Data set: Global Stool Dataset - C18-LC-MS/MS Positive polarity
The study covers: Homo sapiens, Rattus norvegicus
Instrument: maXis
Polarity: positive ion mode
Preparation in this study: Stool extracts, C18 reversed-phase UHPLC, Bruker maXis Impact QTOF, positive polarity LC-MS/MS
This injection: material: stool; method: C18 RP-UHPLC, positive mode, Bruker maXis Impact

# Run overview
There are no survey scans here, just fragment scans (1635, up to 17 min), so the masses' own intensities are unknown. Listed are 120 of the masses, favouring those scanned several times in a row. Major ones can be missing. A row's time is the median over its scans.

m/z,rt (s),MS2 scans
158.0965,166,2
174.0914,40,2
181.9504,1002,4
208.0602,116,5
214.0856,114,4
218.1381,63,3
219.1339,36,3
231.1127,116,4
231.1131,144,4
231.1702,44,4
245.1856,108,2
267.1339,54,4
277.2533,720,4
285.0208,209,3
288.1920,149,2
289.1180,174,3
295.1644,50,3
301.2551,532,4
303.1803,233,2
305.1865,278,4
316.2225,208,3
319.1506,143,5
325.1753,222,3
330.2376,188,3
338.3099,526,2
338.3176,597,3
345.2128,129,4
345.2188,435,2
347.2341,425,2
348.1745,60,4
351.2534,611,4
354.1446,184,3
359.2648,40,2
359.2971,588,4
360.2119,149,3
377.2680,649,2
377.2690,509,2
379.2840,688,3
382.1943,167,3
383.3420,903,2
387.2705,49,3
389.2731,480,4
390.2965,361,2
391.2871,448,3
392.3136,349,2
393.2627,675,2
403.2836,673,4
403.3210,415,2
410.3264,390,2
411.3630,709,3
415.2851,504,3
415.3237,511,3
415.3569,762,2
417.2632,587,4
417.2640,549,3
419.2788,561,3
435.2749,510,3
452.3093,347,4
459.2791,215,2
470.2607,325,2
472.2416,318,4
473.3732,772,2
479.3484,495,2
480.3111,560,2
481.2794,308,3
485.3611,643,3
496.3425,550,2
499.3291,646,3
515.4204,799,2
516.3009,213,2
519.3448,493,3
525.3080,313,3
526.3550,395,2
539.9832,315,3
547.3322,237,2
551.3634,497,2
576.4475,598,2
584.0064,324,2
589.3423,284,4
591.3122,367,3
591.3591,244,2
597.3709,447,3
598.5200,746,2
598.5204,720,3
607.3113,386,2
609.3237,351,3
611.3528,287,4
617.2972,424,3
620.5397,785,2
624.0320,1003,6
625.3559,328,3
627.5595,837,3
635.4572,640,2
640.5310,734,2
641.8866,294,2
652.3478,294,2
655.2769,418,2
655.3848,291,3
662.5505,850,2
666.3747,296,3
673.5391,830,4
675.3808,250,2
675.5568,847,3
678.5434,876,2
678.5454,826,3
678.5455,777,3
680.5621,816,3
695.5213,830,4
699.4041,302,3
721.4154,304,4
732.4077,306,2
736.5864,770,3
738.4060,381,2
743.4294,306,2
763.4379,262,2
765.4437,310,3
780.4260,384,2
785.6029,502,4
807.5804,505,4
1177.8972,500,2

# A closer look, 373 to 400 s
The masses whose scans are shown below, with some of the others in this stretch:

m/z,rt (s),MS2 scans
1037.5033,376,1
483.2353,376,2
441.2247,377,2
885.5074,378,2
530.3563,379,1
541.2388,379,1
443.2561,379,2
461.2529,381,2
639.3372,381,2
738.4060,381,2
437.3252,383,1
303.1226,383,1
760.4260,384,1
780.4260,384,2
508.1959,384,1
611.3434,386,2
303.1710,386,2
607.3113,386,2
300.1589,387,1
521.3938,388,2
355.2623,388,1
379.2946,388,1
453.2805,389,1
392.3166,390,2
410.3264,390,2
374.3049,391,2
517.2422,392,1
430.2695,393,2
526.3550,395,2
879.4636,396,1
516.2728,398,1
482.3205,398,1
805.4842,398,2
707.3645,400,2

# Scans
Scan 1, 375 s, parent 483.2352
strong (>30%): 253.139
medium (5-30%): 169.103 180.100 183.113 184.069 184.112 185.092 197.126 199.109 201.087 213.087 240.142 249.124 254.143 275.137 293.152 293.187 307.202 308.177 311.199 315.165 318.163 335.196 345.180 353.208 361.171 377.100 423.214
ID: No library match. Formula: undetermined. Precursor loses C6H8O6 to 307.202.

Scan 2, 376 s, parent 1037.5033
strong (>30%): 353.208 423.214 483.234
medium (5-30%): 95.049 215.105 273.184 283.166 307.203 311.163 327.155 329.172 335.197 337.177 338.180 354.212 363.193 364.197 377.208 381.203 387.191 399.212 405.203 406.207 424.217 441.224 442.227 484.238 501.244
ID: The ion is C56H77O18+. Confidence 0.99.
Annotated peaks:
- 501.244 = C35H33O3+
- 483.234 = C35H31O2+
- 405.203 = C15H33O12+
- 399.212 = C31H27+
- 387.191 = C15H31O11+
- 381.203 = C24H29O4+
- 311.163 = C20H23O3+
- 273.184 = C18H25O2+
- 215.105 = C14H15O2+
- 95.049 = C6H7O+

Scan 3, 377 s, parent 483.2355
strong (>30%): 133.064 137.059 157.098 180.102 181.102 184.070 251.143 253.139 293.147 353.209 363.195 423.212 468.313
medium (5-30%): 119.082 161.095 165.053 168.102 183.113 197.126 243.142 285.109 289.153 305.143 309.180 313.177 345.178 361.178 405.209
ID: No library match. Formula: undetermined. Precursor loses C2H4O2 to 423.212.

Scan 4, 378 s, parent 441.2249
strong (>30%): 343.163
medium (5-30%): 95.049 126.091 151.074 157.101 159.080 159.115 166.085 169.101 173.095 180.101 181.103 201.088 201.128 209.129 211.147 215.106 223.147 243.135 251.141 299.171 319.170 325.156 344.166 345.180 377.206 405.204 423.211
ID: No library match. Formula candidates: C21H33N2O8+ 0.35. Precursor loses H2O to 423.211, 2 H2O to 405.204, CH2O2 + H2O to 377.206.

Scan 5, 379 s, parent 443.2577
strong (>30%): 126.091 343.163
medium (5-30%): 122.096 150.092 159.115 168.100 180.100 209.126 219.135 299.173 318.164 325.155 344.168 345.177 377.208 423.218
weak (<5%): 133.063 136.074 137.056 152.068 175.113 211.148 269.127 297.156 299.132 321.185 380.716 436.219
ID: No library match. Formula candidates: C25H35N2O5+ 0.13.

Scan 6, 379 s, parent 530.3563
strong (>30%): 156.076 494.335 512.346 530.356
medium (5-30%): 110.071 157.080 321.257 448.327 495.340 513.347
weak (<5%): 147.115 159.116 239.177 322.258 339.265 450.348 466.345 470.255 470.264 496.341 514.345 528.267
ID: [M+H]+, C30H47N3O5, C12CC(O)C3(C)C(C(C)CCC(=O)NC(Cc4c[nH]cn4)C(=O)O)CCC3C1CCC1CC(O)CCC12C, His-DCA [level 2] Could also be His-CDCA (CC(CCC(=O)NC(Cc1c[nH]cn1)C(=O)O)C1CCC2C3C(O)CC4CC(O)CCC4(C)C3CCC12C).
Annotated peaks:
- 530.356 = C30H48N3O5+ (precursor)
- 512.346 = C30H46N3O4+ loss of H2O
- 494.335 = C30H44N3O3+ loss of 2 H2O
- 466.345 = C29H44N3O2+ loss of CH2O2 + H2O
- 450.348 = C29H44N3O+ loss of CH4O4
- 239.177 = C13H23N2O2+
- 159.116 = C12H15+
- 156.076 = C6H10N3O2+
- 147.115 = C6H15N2O2+
- 110.071 = C5H8N3+

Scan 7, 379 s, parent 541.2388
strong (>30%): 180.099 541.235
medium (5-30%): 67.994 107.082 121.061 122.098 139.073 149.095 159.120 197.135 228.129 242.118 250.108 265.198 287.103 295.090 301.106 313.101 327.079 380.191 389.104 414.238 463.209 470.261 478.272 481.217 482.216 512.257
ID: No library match. Formula: undetermined. Precursor loses C2H4O2 to 481.217. Fragments with one fitting formula: 122.098 C8H12N+.

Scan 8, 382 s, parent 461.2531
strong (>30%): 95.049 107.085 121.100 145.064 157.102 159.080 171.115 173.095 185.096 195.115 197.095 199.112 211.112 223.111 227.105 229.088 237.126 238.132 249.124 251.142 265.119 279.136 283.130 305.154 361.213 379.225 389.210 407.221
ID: Ion C26H37O7+, likely [M+H]+ of C26H36O7; structure open. Confidence 0.87.
Annotated peaks:
- 407.221 = C26H31O4+ loss of 3 H2O
- 389.210 = C26H29O3+
- 379.225 = C25H31O3+
- 251.142 = C18H19O+
- 237.126 = C17H17O+
- 229.088 = C14H13O3+
- 227.105 = C15H15O2+
- 223.111 = C16H15O+
- 211.112 = C15H15O+
- 199.112 = C14H15O+
- 197.095 = C14H13O+
- 185.096 = C13H13O+
- 173.095 = C12H13O+
- 159.080 = C11H11O+
- 157.102 = C12H13+
- 145.064 = C10H9O+
- 121.100 = C9H13+
- 107.085 = C8H11+
- 95.049 = C6H7O+
Chance of each structure for C26H36O7 [M+H]+:
- Tridesacetoxykhivorin, CC1(C)C(O)CC(O)C2(C)C1CC(O)C1(C)C2CCC2(C)C(c3ccoc3)OC(=O)C3OC321 0.14
- CC1(C)C(O)CC(O)C2(C)C1CC(=O)C1(C)C2CCC2(C)C(c3ccoc3)OC(=O)CC21O 0.05
- other 0.81

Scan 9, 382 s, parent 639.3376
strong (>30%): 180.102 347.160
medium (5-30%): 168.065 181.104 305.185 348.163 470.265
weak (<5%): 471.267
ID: Ion C34H47N4O8+, likely [M+H]+ of C34H46N4O8; structure open. Confidence 0.77. Class: Tetrapyrroles and derivatives.
Annotated peaks:
- 470.265 = C26H36N3O5+
- 180.102 = C10H14NO2+

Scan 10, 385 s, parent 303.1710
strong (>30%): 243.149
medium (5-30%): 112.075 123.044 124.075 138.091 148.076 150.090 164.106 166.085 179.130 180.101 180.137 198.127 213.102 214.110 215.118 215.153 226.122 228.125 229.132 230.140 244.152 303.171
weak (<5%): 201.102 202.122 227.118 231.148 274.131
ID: Ion formula probably C17H23N2O3+. Confidence 0.67.
Annotated peaks:
- 303.171 = C17H23N2O3+ (precursor)
- 243.149 = C15H19N2O+ loss of C2H4O2
- 231.148 = C14H19N2O+ loss of C3H4O2
- 229.132 = C14H17N2O+ loss of C3H6O2
- 227.118 = C14H15N2O+ loss of C3H8O2
- 226.122 = C15H16NO+ loss of C2H7NO2
- 215.118 = C13H15N2O+ loss of C4H8O2
- 213.102 = C13H13N2O+ loss of C4H10O2
- 202.122 = C13H16NO+
- 201.102 = C12H13N2O+
- 198.127 = C14H16N+
- 180.137 = C11H18NO+
- 180.101 = C10H14NO2+
- 166.085 = C9H12NO2+
- 164.106 = C10H14NO+
- 150.090 = C9H12NO+
- 148.076 = C9H10NO+
- 138.091 = C8H12NO+
- 124.075 = C7H10NO+
- 123.044 = C7H7O2+
- 112.075 = C6H10NO+

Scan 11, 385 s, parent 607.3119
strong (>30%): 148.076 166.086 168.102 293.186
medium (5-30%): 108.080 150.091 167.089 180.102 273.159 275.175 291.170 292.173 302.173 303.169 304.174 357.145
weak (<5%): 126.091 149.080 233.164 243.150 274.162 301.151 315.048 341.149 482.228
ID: Ion formula probably C33H43N4O7+. Confidence 0.88. Class: Tetrapyrroles and derivatives.
Annotated peaks:
- 482.228 = C26H32N3O6+
- 180.102 = C10H14NO2+
- 168.102 = C9H14NO2+
- 166.086 = C9H12NO2+
- 150.091 = C9H12NO+
- 148.076 = C9H10NO+
- 108.080 = C7H10N+

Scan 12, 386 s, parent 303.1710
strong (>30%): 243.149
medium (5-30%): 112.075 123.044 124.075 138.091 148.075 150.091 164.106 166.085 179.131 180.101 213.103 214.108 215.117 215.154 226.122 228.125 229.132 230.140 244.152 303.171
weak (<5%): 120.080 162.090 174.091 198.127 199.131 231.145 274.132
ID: Ion formula probably C17H23N2O3+. Confidence 0.67.
Annotated peaks:
- 303.171 = C17H23N2O3+ (precursor)
- 243.149 = C15H19N2O+ loss of C2H4O2
- 229.132 = C14H17N2O+ loss of C3H6O2
- 226.122 = C15H16NO+ loss of C2H7NO2
- 215.154 = C14H19N2+ loss of C3H4O3
- 215.117 = C13H15N2O+ loss of C4H8O2
- 213.103 = C13H13N2O+ loss of C4H10O2
- 198.127 = C14H16N+
- 180.101 = C10H14NO2+
- 174.091 = C11H12NO+
- 166.085 = C9H12NO2+
- 164.106 = C10H14NO+
- 150.091 = C9H12NO+
- 148.075 = C9H10NO+
- 138.091 = C8H12NO+
- 124.075 = C7H10NO+
- 123.044 = C7H7O2+
- 112.075 = C6H10NO+

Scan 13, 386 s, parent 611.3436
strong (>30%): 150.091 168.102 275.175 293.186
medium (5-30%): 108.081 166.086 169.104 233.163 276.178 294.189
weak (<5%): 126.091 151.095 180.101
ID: Ion formula probably C33H47N4O7+. Confidence 0.85. Class: Tetrapyrroles and derivatives.
Annotated peaks:
- 168.102 = C9H14NO2+
- 166.086 = C9H12NO2+
- 150.091 = C9H12NO+
- 108.081 = C7H10N+

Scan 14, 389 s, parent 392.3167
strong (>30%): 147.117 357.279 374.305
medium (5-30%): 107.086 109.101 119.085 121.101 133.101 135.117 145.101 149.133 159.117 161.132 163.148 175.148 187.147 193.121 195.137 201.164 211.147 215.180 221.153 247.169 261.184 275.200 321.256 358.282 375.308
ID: The ion is C24H42NO3+. Confidence 1.00. Class: Steroids and steroid derivatives.
Annotated peaks:
- 374.305 = C24H40NO2+ loss of H2O
- 357.279 = C24H37O2+ loss of H2O + NH3
- 321.256 = C24H33+
- 275.200 = C18H27O2+
- 261.184 = C17H25O2+
- 247.169 = C16H23O2+
- 221.153 = C14H21O2+
- 215.180 = C16H23+
- 211.147 = C16H19+
- 201.164 = C15H21+
- 195.137 = C12H19O2+
- 193.121 = C12H17O2+
- 187.147 = C14H19+
- 175.148 = C13H19+
- 163.148 = C12H19+
- 161.132 = C12H17+
- 159.117 = C12H15+
- 149.133 = C11H17+
- 147.117 = C11H15+
- 145.101 = C11H13+
- 135.117 = C10H15+
- 133.101 = C10H13+
- 121.101 = C9H13+
- 119.085 = C9H11+
- 109.101 = C8H13+
- 107.086 = C8H11+

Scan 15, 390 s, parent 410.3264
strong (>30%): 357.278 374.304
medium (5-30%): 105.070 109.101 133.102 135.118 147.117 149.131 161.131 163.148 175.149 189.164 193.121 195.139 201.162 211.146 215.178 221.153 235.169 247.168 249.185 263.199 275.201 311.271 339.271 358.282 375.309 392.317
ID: Ion formula probably C24H44NO4+. Confidence 0.82.
Annotated peaks:
- 392.317 = C24H42NO3+ loss of H2O
- 374.304 = C24H40NO2+ loss of 2 H2O
- 357.278 = C24H37O2+ loss of 2 H2O + NH3
- 339.271 = C24H35O+
- 311.271 = C23H35+
- 263.199 = C17H27O2+
- 249.185 = C16H25O2+
- 235.169 = C15H23O2+
- 221.153 = C14H21O2+
- 215.178 = C16H23+
- 201.162 = C15H21+
- 195.139 = C12H19O2+
- 189.164 = C14H21+
- 175.149 = C13H19+
- 163.148 = C12H19+
- 161.131 = C12H17+
- 147.117 = C11H15+
- 135.118 = C10H15+
- 133.102 = C10H13+
- 109.101 = C8H13+
- 105.070 = C8H9+

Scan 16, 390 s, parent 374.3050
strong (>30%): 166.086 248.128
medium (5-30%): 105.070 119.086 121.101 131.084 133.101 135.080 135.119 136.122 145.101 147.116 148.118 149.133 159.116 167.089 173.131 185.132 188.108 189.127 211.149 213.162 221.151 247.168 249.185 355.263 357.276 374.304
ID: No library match. Formula: undetermined. Precursor loses NH3 to 357.276. Fragments with one fitting formula: 135.119 C10H15+.

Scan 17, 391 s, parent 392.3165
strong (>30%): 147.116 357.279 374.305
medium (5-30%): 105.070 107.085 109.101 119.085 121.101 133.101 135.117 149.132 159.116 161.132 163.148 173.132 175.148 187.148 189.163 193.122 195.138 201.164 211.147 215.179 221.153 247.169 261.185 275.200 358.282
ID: The ion is C24H42NO3+. Confidence 1.00. Class: Steroids and steroid derivatives.
Annotated peaks:
- 374.305 = C24H40NO2+ loss of H2O
- 357.279 = C24H37O2+ loss of H2O + NH3
- 275.200 = C18H27O2+
- 261.185 = C17H25O2+
- 247.169 = C16H23O2+
- 221.153 = C14H21O2+
- 215.179 = C16H23+
- 211.147 = C16H19+
- 201.164 = C15H21+
- 195.138 = C12H19O2+
- 193.122 = C12H17O2+
- 189.163 = C14H21+
- 187.148 = C14H19+
- 175.148 = C13H19+
- 173.132 = C13H17+
- 163.148 = C12H19+
- 161.132 = C12H17+
- 159.116 = C12H15+
- 149.132 = C11H17+
- 147.116 = C11H15+
- 135.117 = C10H15+
- 133.101 = C10H13+
- 121.101 = C9H13+
- 119.085 = C9H11+
- 109.101 = C8H13+
- 107.085 = C8H11+
- 105.070 = C8H9+

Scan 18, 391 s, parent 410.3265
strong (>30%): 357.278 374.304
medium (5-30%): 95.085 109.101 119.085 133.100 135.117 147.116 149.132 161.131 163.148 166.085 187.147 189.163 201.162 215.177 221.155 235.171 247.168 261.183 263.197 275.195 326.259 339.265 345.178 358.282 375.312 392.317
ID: Ion formula probably C24H44NO4+. Confidence 0.82.
Annotated peaks:
- 392.317 = C24H42NO3+ loss of H2O
- 374.304 = C24H40NO2+ loss of 2 H2O
- 357.278 = C24H37O2+ loss of 2 H2O + NH3
- 235.171 = C15H23O2+
- 221.155 = C14H21O2+
- 201.162 = C15H21+
- 189.163 = C14H21+
- 187.147 = C14H19+
- 166.085 = C9H12NO2+
- 163.148 = C12H19+
- 149.132 = C11H17+
- 147.116 = C11H15+
- 135.117 = C10H15+
- 133.100 = C10H13+
- 119.085 = C9H11+
- 109.101 = C8H13+
- 95.085 = C7H11+

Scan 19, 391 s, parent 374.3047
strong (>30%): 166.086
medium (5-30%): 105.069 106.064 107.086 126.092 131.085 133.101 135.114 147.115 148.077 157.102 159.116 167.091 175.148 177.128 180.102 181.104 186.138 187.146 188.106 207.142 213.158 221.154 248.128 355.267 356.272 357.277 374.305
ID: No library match. Formula candidates: C24H40NO2+ 0.49.

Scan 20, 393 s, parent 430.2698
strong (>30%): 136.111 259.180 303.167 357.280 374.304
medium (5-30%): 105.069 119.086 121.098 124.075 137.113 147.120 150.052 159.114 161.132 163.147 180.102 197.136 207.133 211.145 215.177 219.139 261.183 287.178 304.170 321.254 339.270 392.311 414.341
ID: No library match. Formula: undetermined. Fragments with one fitting formula: 119.086 C9H11+.

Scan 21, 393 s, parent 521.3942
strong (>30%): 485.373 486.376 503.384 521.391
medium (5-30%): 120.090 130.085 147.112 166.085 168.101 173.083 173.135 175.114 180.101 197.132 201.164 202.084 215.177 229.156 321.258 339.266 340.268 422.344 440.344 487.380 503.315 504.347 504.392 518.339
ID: Ion C30H53N2O5+, likely [M+H]+ of C30H52N2O5; structure open. Confidence 0.92. Class: Steroids and steroid derivatives.
Annotated peaks:
- 521.391 = C30H53N2O5+ (precursor)
- 503.384 = C30H51N2O4+ loss of H2O
- 485.373 = C30H49N2O3+ loss of 2 H2O
- 422.344 = C29H44NO+
- 339.266 = C19H35N2O3+
- 321.258 = C19H33N2O2+
- 229.156 = C11H21N2O3+
- 215.177 = C11H23N2O2+
- 201.164 = C15H21+
- 197.132 = C15H17+
- 180.101 = C10H14NO2+
- 175.114 = C12H15O+
- 173.135 = C13H17+
- 173.083 = C8H13O4+
- 168.101 = C9H14NO2+
- 147.112 = C6H15N2O2+
- 130.085 = C6H12NO2+
Chance of each structure for C30H52N2O5 [M+H]+:
- Lys-CDCA, CC(CCC(=O)NC(CCCCN)C(=O)O)C1CCC2C3C(O)CC4CC(O)CCC4(C)C3CCC12C 0.11
- CC(CCC(=O)NCCCCC(N)C(=O)O)C1CCC2C3C(O)CC4CC(O)CCC4(C)C3CCC12C (in silico) 0.08
- Lys-DCA, CC(CCC(=O)NC(CCCCN)C(=O)O)C1CCC2C3CCC4CC(O)CCC4(C)C3CC(O)C12C 0.05
- other 0.76

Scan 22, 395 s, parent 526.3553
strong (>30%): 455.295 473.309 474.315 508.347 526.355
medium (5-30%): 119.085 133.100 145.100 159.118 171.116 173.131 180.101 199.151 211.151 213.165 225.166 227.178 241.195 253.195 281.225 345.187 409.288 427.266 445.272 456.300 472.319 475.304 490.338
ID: The ion is C30H49NNaO5+. Another ion of the same compound would help confirm this. Confidence 0.91.
Annotated peaks:
- 526.355 = C30H49NNaO5+ (precursor)
- 508.347 = C30H47NNaO4+ loss of H2O
- 225.166 = C17H21+
- 211.151 = C16H19+
- 199.151 = C15H19+
- 159.118 = C12H15+

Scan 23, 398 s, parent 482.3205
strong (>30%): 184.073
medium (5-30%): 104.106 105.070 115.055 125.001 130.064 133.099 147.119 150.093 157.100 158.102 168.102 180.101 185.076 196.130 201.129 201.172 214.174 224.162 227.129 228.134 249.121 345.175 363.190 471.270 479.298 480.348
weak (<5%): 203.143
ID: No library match. Formula: undetermined. Fragments with one fitting formula: 115.055 C9H7+, 104.106 C5H14NO+.

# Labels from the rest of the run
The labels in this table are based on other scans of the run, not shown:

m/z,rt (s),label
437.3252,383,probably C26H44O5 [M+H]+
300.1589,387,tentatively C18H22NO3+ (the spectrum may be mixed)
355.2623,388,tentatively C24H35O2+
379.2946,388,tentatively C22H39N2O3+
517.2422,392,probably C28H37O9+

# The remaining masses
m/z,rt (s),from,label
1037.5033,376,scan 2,C56H77O18+
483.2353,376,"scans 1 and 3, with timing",probably [M+Na]+ of the molecule that gives 461.2529 (C26H36O7)
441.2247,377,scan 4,no label
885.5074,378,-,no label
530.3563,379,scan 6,"putatively His-DCA or an isomer, C30H47N3O5 [M+H]+"
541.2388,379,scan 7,no label
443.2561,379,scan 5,no label
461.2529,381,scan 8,probably C26H36O7 [M+H]+
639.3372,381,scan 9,probably C34H46N4O8 [M+H]+
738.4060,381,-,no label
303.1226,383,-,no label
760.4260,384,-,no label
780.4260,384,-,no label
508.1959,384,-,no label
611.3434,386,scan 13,tentatively C33H47N4O7+
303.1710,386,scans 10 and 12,tentatively C17H23N2O3+
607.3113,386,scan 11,tentatively C33H43N4O7+
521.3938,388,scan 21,probably C30H52N2O5 [M+H]+
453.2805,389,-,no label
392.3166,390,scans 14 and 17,C24H42NO3+
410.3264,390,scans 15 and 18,tentatively C24H44NO4+
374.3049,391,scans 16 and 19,no label
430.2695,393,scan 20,no label
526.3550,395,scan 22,probably C30H49NNaO5+
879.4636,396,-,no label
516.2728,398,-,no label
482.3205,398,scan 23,no label
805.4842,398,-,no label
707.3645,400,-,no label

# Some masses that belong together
- At 381 s, 2 masses probably come from one molecule, C26H36O7: 461.2529 [M+H]+ and 483.2353 [M+Na]+.